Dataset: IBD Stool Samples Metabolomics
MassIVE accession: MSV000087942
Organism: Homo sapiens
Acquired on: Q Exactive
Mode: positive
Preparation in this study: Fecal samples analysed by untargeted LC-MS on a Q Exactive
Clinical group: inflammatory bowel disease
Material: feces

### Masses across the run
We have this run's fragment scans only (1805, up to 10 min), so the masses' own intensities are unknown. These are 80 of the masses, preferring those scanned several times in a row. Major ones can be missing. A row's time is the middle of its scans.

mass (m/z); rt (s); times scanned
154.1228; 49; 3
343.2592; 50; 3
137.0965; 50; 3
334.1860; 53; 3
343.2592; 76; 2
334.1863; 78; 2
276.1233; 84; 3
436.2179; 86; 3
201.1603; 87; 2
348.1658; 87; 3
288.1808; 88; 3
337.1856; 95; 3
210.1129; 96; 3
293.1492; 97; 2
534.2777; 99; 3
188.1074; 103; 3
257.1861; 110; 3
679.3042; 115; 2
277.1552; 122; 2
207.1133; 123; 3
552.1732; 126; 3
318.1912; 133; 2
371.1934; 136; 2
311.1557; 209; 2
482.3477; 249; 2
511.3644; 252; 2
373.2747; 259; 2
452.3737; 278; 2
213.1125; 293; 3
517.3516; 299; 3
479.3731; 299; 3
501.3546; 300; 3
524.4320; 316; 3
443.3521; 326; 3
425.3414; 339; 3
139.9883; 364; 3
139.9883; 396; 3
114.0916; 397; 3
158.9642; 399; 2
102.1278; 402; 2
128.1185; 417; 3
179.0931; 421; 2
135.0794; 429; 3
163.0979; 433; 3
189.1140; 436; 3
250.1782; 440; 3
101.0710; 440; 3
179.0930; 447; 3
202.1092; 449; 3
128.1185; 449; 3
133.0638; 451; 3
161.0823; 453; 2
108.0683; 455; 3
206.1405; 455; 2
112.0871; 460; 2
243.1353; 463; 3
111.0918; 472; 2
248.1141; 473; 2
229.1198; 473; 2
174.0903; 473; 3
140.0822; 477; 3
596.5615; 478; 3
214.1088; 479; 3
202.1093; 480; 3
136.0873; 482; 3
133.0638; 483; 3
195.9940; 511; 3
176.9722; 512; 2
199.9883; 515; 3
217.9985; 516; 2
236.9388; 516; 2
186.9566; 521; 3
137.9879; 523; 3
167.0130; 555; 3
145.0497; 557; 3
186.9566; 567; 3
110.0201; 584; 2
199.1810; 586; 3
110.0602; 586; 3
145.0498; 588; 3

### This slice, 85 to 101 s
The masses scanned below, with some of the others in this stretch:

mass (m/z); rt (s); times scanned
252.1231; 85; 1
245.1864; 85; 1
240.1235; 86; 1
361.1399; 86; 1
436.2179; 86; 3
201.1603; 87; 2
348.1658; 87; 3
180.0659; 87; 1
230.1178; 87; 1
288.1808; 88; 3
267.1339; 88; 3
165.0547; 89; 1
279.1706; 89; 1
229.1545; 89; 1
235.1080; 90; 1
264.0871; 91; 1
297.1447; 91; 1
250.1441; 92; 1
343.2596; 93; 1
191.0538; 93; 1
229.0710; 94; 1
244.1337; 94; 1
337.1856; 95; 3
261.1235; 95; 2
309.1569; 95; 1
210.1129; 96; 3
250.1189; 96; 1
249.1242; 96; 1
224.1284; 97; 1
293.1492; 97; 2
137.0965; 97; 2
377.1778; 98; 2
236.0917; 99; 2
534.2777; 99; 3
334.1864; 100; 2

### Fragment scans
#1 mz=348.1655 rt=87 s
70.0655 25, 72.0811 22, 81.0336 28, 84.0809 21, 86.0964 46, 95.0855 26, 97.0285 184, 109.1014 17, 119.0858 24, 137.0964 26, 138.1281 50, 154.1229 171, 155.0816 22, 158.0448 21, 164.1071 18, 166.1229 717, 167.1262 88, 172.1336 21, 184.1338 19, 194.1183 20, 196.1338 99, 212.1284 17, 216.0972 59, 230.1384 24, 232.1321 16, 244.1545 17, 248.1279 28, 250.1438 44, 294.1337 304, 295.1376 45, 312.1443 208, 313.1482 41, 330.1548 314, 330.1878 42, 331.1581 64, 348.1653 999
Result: The ion is C15H26NO8+. Confidence 0.98.
Annotated peaks:
  348.1653 = C15H26NO8+ (precursor)
  330.1548 = C15H24NO7+ loss of H2O
  312.1443 = C15H22NO6+ loss of 2 H2O
  294.1337 = C15H20NO5+ loss of 3 H2O
  250.1438 = C14H20NO3+
  196.1338 = C11H18NO2+
  166.1229 = C10H16NO+
  154.1229 = C9H16NO+
  138.1281 = C9H16N+
  97.0285 = C5H5O2+
  86.0964 = C5H12N+

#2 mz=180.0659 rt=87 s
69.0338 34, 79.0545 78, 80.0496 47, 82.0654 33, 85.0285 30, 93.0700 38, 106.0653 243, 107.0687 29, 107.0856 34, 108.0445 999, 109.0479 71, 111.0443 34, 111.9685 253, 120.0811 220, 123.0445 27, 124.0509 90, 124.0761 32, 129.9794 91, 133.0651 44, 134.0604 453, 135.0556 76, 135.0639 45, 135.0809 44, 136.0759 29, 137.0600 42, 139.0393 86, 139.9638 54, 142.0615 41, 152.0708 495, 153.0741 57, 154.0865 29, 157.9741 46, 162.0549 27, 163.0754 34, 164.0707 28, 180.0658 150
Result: The ion is C9H10NO3+. Confidence 0.99.
Chance of each structure:
  2-[2-formyl-5-(hydroxymethyl)pyrrol-1-yl]propanoic acid, CC(C(=O)O)n1c(C=O)ccc1CO as [M+H-H2O]+ (in silico) (0.12)
  CC1C(=O)OCc2ccc(C=O)n21 as [M+H]+ (0.08)
  something else (0.80)
Annotated peaks:
  180.0658 = C9H10NO3+ (precursor)
  152.0708 = C8H10NO2+ loss of CO
  139.0393 = C7H7O3+ loss of C2H3N
  137.0600 = C8H9O2+ loss of HNCO
  134.0604 = C8H8NO+ loss of CH2O2
  108.0445 = C6H6NO+ loss of C3H4O2
  106.0653 = C7H8N+ loss of C2H2O3
  80.0496 = C5H6N+
  79.0545 = C6H7+

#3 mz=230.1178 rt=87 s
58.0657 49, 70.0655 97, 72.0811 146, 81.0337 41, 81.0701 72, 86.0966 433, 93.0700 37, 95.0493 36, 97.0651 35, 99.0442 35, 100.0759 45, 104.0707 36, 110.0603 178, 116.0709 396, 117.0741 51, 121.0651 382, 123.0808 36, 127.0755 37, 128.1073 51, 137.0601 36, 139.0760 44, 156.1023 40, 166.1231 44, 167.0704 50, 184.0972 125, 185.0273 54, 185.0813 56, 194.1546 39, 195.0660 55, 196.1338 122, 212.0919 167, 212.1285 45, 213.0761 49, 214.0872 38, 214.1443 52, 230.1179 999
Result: C14H16NO2+; most likely C14H15NO2 as [M+H]+. No structure assigned. Confidence 0.73.
Annotated peaks:
  230.1179 = C14H16NO2+ (precursor)
  214.0872 = C13H12NO2+ loss of CH4
  139.0760 = C8H11O2+ loss of C6H5N
  137.0601 = C8H9O2+ loss of C6H7N
  127.0755 = C7H11O2+
  123.0808 = C8H11O+
  121.0651 = C8H9O+
  116.0709 = C5H10NO2+
  110.0603 = C6H8NO+
  104.0707 = C4H10NO2+
  100.0759 = C5H10NO+
  99.0442 = C5H7O2+
  97.0651 = C6H9O+
  95.0493 = C6H7O+
  93.0700 = C7H9+
  81.0701 = C6H9+
  81.0337 = C5H5O+
  72.0811 = C4H10N+
  70.0655 = C4H8N+
  58.0657 = C3H8N+

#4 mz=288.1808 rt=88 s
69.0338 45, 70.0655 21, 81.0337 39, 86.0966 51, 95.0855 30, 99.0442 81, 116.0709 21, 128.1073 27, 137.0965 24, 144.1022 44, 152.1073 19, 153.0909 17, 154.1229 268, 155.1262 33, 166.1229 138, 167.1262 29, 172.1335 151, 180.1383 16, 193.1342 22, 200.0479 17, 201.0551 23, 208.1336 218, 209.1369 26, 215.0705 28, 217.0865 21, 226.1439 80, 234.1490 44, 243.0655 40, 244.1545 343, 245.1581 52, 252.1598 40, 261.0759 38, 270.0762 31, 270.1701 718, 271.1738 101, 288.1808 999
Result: Best ion formula, uncertain: C14H26NO5+. Confidence 0.81.
Annotated peaks:
  288.1808 = C14H26NO5+ (precursor)
  270.1701 = C14H24NO4+ loss of H2O
  252.1598 = C14H22NO3+ loss of 2 H2O
  244.1545 = C12H22NO4+ loss of C2H4O
  234.1490 = C14H20NO2+ loss of 3 H2O
  226.1439 = C12H20NO3+ loss of C2H6O2
  208.1336 = C12H18NO2+
  172.1335 = C9H18NO2+
  166.1229 = C10H16NO+
  154.1229 = C9H16NO+
  144.1022 = C7H14NO2+
  99.0442 = C5H7O2+
  95.0855 = C7H11+
  86.0966 = C5H12N+
  81.0337 = C5H5O+
  69.0338 = C4H5O+

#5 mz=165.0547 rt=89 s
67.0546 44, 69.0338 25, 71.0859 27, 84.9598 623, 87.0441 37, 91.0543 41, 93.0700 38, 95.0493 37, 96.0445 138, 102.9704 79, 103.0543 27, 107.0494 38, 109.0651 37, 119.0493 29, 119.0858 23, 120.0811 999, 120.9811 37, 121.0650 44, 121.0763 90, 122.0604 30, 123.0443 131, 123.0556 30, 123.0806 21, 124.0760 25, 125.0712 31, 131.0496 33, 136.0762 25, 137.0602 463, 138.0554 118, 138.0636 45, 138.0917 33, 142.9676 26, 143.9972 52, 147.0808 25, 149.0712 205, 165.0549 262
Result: Mass differences fit CO to 137.0602, C2H2O to 123.0443. Small ions: 137.0602 C8H9O2+, 123.0443 C7H7O2+, 96.0445 C5H6NO+. No formula scored well. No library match.

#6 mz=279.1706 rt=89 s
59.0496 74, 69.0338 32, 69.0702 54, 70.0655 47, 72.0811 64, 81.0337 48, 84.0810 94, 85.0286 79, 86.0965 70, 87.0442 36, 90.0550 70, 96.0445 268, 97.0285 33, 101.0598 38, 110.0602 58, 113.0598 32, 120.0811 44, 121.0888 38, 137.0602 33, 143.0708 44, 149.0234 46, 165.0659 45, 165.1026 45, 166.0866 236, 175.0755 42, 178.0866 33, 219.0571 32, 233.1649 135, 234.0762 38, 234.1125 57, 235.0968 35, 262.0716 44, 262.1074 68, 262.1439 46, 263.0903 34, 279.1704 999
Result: C15H23N2O3+; most likely C15H22N2O3 as [M+H]+. No structure assigned. Confidence 0.70.
Chance of each structure for C15H22N2O3 [M+H]+:
  H-Ile-Phe, CCC(C)C(N)C(=O)NC(Cc1ccccc1)C(=O)O (0.09)
  H-Leu-Phe-OH, CC(C)CC(N)C(=O)NC(Cc1ccccc1)C(=O)O (0.05)
  something else (0.86)
Annotated peaks:
  279.1704 = C15H23N2O3+ (precursor)
  262.1439 = C15H20NO3+ loss of NH3
  234.1125 = C13H16NO3+ loss of C2H7N
  233.1649 = C14H21N2O+ loss of CH2O2
  178.0866 = C10H12NO2+
  175.0755 = C11H11O2+
  166.0866 = C9H12NO2+
  165.1026 = C9H13N2O+
  165.0659 = C8H9N2O2+
  149.0234 = C8H5O3+
  143.0708 = C7H11O3+
  137.0602 = C8H9O2+
  121.0888 = C8H11N+•
  120.0811 = C8H10N+
  113.0598 = C6H9O2+
  110.0602 = C6H8NO+
  101.0598 = C5H9O2+
  97.0285 = C5H5O2+
  96.0445 = C5H6NO+
  90.0550 = C3H8NO2+
  87.0442 = C4H7O2+
  86.0965 = C5H12N+
  85.0286 = C4H5O2+
  84.0810 = C5H10N+
  81.0337 = C5H5O+
  72.0811 = C4H10N+
  70.0655 = C4H8N+
  69.0702 = C5H9+
  69.0338 = C4H5O+
  59.0496 = C3H7O+

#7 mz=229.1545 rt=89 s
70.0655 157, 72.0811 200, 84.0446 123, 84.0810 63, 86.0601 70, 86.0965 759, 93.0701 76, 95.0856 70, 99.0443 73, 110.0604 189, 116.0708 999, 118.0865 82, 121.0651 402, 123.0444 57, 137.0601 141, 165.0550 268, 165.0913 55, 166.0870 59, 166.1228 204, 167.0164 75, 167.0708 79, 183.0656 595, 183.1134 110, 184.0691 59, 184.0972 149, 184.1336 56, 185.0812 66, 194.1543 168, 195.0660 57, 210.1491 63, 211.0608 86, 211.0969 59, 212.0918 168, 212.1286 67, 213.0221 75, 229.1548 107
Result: Best ion formula, uncertain: C11H21N2O3+. Confidence 0.53.
Chance of each structure for C11H20N2O3 [M+H]+:
  Leucylproline, CC(C)CC(N)C(=O)N1CCCC1C(=O)O (0.16)
  something else (0.84)
Annotated peaks:
  229.1548 = C11H21N2O3+ (precursor)
  212.1286 = C11H18NO3+ loss of NH3
  184.1336 = C10H18NO2+ loss of CH3NO
  184.0972 = C9H14NO3+ loss of C2H7N
  183.1134 = C9H15N2O2+ loss of C2H6O
  166.1228 = C10H16NO+ loss of CH5NO2
  166.0870 = C9H12NO2+
  165.0913 = C10H13O2+
  137.0601 = C8H9O2+
  123.0444 = C7H7O2+
  121.0651 = C8H9O+
  118.0865 = C5H12NO2+
  116.0708 = C5H10NO2+
  110.0604 = C6H8NO+
  99.0443 = C5H7O2+
  95.0856 = C7H11+
  93.0701 = C7H9+
  86.0965 = C5H12N+
  86.0601 = C4H8NO+
  84.0810 = C5H10N+
  84.0446 = C4H6NO+
  72.0811 = C4H10N+
  70.0655 = C4H8N+

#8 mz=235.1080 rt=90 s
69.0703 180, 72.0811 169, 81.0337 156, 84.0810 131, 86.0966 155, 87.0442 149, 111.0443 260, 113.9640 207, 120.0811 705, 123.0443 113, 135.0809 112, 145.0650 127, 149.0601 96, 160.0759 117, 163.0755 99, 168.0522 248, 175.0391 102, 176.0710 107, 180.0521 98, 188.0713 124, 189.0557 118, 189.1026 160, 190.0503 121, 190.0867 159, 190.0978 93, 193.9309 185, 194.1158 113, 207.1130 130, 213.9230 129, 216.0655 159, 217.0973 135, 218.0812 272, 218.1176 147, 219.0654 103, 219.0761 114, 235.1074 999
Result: C12H15N2O3+; most likely C12H11NO3 as [M+NH4]+. No structure assigned. Confidence 0.82.
Annotated peaks:
  235.1074 = C12H15N2O3+ (precursor)
  219.0761 = C11H11N2O3+ loss of CH4
  218.0812 = C12H12NO3+ loss of NH3
  217.0973 = C12H13N2O2+ loss of H2O
  207.1130 = C11H15N2O2+ loss of CO
  190.0867 = C11H12NO2+ loss of CH3NO
  190.0503 = C10H8NO3+ loss of C2H7N
  189.1026 = C11H13N2O+ loss of CH2O2
  189.0557 = C11H9O3+ loss of CH6N2
  188.0713 = C11H10NO2+ loss of CH5NO
  176.0710 = C10H10NO2+ loss of C2H5NO
  175.0391 = C10H7O3+ loss of C2H8N2
  163.0755 = C10H11O2+ loss of C2H4N2O
  160.0759 = C10H10NO+ loss of C2H5NO2
  149.0601 = C9H9O2+ loss of C3H6N2O
  145.0650 = C10H9O+ loss of C2H6N2O2
  135.0809 = C9H11O+
  123.0443 = C7H7O2+
  120.0811 = C8H10N+
  111.0443 = C6H7O2+
  87.0442 = C4H7O2+
  84.0810 = C5H10N+
  81.0337 = C5H5O+
  72.0811 = C4H10N+
  69.0703 = C5H9+

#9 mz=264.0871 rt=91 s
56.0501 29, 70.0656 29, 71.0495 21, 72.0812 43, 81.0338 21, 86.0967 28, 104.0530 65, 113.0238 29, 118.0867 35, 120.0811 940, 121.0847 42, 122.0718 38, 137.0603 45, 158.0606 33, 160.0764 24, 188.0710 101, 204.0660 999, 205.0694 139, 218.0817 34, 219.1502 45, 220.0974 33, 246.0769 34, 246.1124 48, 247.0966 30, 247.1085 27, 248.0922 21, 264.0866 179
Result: Best ion formula, uncertain: C13H14NO5+. Confidence 0.72.
Chance of each structure for C13H13NO5 [M+H]+:
  O=C(O)C=CC(=O)NC(Cc1ccccc1)C(=O)O (0.11)
  something else (0.89)
Annotated peaks:
  264.0866 = C13H14NO5+ (precursor)
  204.0660 = C11H10NO3+ loss of C2H4O2
  188.0710 = C11H10NO2+ loss of C2H4O3
  137.0603 = C8H9O2+
  120.0811 = C8H10N+

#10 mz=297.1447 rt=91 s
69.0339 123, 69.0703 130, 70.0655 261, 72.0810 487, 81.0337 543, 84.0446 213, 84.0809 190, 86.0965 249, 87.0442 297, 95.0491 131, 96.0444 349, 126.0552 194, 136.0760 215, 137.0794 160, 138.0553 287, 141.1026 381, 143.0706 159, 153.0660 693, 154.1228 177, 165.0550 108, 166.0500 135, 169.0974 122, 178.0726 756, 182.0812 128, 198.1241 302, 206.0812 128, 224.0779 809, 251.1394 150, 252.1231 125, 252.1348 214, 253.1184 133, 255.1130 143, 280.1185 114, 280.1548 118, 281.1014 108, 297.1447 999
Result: Best ion formula, uncertain: C14H21N2O5+. This spectrum alone may not be enough to confirm it. Confidence 0.65.
Annotated peaks:
  297.1447 = C14H21N2O5+ (precursor)
  280.1185 = C14H18NO5+ loss of NH3
  253.1184 = C12H17N2O4+ loss of C2H4O
  252.1231 = C13H18NO4+ loss of CH3NO
  251.1394 = C13H19N2O3+ loss of CH2O2
  206.0812 = C11H12NO3+ loss of C3H9NO2
  182.0812 = C9H12NO3+
  169.0974 = C8H13N2O2+
  166.0500 = C8H8NO3+
  165.0550 = C9H9O3+
  154.1228 = C9H16NO+
  153.0660 = C7H9N2O2+
  143.0706 = C7H11O3+
  141.1026 = C7H13N2O+
  138.0553 = C7H8NO2+
  136.0760 = C8H10NO+
  126.0552 = C6H8NO2+
  96.0444 = C5H6NO+
  95.0491 = C6H7O+
  87.0442 = C4H7O2+
  86.0965 = C5H12N+
  84.0809 = C5H10N+
  84.0446 = C4H6NO+
  81.0337 = C5H5O+
  72.0810 = C4H10N+
  70.0655 = C4H8N+
  69.0703 = C5H9+
  69.0339 = C4H5O+

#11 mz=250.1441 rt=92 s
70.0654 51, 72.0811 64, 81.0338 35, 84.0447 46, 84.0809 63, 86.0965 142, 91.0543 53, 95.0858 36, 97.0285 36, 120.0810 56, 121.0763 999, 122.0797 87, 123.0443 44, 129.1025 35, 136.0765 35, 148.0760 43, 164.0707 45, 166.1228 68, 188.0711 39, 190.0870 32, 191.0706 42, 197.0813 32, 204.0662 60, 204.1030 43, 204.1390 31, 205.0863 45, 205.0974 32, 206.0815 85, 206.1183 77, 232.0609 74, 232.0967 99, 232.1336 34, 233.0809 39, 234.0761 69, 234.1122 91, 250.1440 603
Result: Best ion formula, uncertain: C14H20NO3+.

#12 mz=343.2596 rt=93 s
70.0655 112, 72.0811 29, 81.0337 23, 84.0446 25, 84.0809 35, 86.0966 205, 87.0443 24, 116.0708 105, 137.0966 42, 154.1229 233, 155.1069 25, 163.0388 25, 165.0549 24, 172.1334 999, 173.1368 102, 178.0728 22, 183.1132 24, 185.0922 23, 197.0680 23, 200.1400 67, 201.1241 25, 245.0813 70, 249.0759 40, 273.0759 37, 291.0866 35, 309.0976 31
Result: The ion is C18H35N2O4+. Confidence 0.96.
Annotated peaks:
  172.1334 = C9H18NO2+
  154.1229 = C9H16NO+
  137.0966 = C9H13O+
  116.0708 = C5H10NO2+
  86.0966 = C5H12N+
  70.0655 = C4H8N+

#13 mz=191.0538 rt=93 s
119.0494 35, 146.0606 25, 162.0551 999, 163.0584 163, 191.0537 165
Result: [M+H]+ of C10H7NO3; best candidate, uncertain: Kynurenic acid, O=C(O)c1cc(=O)c2ccccc2[nH]1. The selected precursor is its M+1 isotope peak. Confidence 0.69.

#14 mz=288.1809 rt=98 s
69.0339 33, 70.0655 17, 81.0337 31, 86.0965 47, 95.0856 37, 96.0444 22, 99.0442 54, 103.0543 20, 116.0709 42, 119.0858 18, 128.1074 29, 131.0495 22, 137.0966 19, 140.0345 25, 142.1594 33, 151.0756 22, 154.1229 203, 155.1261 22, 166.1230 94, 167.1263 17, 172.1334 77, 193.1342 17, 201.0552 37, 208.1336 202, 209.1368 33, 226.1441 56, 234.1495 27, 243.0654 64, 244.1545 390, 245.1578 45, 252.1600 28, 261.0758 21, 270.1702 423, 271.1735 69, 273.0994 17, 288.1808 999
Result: Best ion formula, uncertain: C14H26NO5+. Confidence 0.81.
Annotated peaks:
  288.1808 = C14H26NO5+ (precursor)
  270.1702 = C14H24NO4+ loss of H2O
  252.1600 = C14H22NO3+ loss of 2 H2O
  244.1545 = C12H22NO4+ loss of C2H4O
  234.1495 = C14H20NO2+ loss of 3 H2O
  226.1441 = C12H20NO3+ loss of C2H6O2
  208.1336 = C12H18NO2+
  172.1334 = C9H18NO2+
  166.1230 = C10H16NO+
  154.1229 = C9H16NO+
  151.0756 = C9H11O2+
  142.1594 = C9H20N+
  140.0345 = C6H6NO3+
  137.0966 = C9H13O+
  131.0495 = C9H7O+
  128.1074 = C7H14NO+
  119.0858 = C9H11+
  116.0709 = C5H10NO2+
  103.0543 = C8H7+
  99.0442 = C5H7O2+
  96.0444 = C5H6NO+
  95.0856 = C7H11+
  86.0965 = C5H12N+
  81.0337 = C5H5O+
  70.0655 = C4H8N+
  69.0339 = C4H5O+

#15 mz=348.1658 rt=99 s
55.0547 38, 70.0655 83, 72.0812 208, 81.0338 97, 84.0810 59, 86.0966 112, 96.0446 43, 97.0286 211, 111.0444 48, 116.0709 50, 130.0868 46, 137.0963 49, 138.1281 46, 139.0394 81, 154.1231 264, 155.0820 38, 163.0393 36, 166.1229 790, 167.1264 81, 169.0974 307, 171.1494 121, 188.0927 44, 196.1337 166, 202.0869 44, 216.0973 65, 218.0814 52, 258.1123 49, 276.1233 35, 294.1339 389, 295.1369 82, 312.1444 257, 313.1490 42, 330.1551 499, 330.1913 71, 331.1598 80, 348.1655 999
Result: The ion is C15H26NO8+. Confidence 0.98.
Annotated peaks:
  348.1655 = C15H26NO8+ (precursor)
  330.1551 = C15H24NO7+ loss of H2O
  312.1444 = C15H22NO6+ loss of 2 H2O
  294.1339 = C15H20NO5+ loss of 3 H2O
  276.1233 = C15H18NO4+
  258.1123 = C15H16NO3+
  218.0814 = C12H12NO3+
  202.0869 = C12H12NO2+
  196.1337 = C11H18NO2+
  188.0927 = C8H14NO4+
  166.1229 = C10H16NO+
  163.0393 = C9H7O3+
  154.1231 = C9H16NO+
  139.0394 = C7H7O3+
  138.1281 = C9H16N+
  137.0963 = C9H13O+
  130.0868 = C6H12NO2+
  116.0709 = C5H10NO2+
  111.0444 = C6H7O2+
  97.0286 = C5H5O2+
  96.0446 = C5H6NO+
  86.0966 = C5H12N+
  84.0810 = C5H10N+
  81.0338 = C5H5O+
  72.0812 = C4H10N+
  70.0655 = C4H8N+
  55.0547 = C4H7+

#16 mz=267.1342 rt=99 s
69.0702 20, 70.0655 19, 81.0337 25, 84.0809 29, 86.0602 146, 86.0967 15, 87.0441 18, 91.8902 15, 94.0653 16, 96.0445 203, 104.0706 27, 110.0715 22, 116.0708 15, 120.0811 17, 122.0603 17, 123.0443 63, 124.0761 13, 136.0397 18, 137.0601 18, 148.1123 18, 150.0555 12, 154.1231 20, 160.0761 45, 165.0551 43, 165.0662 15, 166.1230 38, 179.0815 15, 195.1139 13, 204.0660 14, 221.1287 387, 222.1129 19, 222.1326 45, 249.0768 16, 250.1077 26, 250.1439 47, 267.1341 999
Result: C13H19N2O4+; most likely C13H18N2O4 as [M+H]+. No structure assigned. Confidence 0.74.
Chance of each structure for C13H18N2O4 [M+H]+:
  2-(4-aminobutanoylamino)-3-(4-hydroxyphenyl)propanoic acid, NCCCC(=O)NC(Cc1ccc(O)cc1)C(=O)O (0.48)
  CC(CC(N)=O)NC(Cc1ccc(O)cc1)C(=O)O (0.09)
  CNCCC(=O)NC(Cc1ccc(O)cc1)C(=O)O (0.03)
  something else (0.40)
Annotated peaks:
  267.1341 = C13H19N2O4+ (precursor)
  250.1077 = C13H16NO4+ loss of NH3
  222.1129 = C12H16NO3+ loss of CH3NO
  221.1287 = C12H17N2O2+ loss of CH2O2
  166.1230 = C10H16NO+
  165.0551 = C9H9O3+
  160.0761 = C10H10NO+
  154.1231 = C9H16NO+
  148.1123 = C10H14N+
  137.0601 = C8H9O2+
  136.0397 = C7H6NO2+
  123.0443 = C7H7O2+
  122.0603 = C7H8NO+
  120.0811 = C8H10N+
  104.0706 = C4H10NO2+
  96.0445 = C5H6NO+
  94.0653 = C6H8N+
  87.0441 = C4H7O2+
  86.0602 = C4H8NO+
  84.0809 = C5H10N+
  81.0337 = C5H5O+
  70.0655 = C4H8N+
  69.0702 = C5H9+

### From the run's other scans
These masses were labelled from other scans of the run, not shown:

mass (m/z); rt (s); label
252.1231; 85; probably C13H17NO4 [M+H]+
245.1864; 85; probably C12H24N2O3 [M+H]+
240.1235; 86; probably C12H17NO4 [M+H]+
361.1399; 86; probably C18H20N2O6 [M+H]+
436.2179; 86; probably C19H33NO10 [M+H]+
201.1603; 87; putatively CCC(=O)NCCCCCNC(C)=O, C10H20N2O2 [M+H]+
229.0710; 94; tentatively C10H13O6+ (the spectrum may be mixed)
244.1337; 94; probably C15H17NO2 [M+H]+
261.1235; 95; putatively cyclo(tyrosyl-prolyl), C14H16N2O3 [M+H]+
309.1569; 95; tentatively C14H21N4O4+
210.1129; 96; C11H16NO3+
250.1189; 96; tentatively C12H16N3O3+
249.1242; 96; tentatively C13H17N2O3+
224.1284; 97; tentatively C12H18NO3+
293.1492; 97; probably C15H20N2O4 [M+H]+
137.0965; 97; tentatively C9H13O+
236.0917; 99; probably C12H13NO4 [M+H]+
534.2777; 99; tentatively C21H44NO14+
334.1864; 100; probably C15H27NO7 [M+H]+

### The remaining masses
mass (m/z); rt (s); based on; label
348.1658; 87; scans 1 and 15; C15H26NO8+
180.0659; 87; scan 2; C9H10NO3+
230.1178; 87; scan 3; probably C14H15NO2 [M+H]+
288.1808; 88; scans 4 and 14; tentatively C14H26NO5+
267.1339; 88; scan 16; probably C13H18N2O4 [M+H]+
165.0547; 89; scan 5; no label
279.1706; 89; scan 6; probably C15H22N2O3 [M+H]+
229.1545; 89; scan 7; tentatively C11H21N2O3+
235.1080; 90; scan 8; probably C12H11NO3 [M+NH4]+
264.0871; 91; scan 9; tentatively C13H14NO5+
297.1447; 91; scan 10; tentatively C14H21N2O5+
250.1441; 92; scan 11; tentatively C14H20NO3+
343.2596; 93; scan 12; C18H35N2O4+
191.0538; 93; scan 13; perhaps an isotope peak of C10H8NO3+
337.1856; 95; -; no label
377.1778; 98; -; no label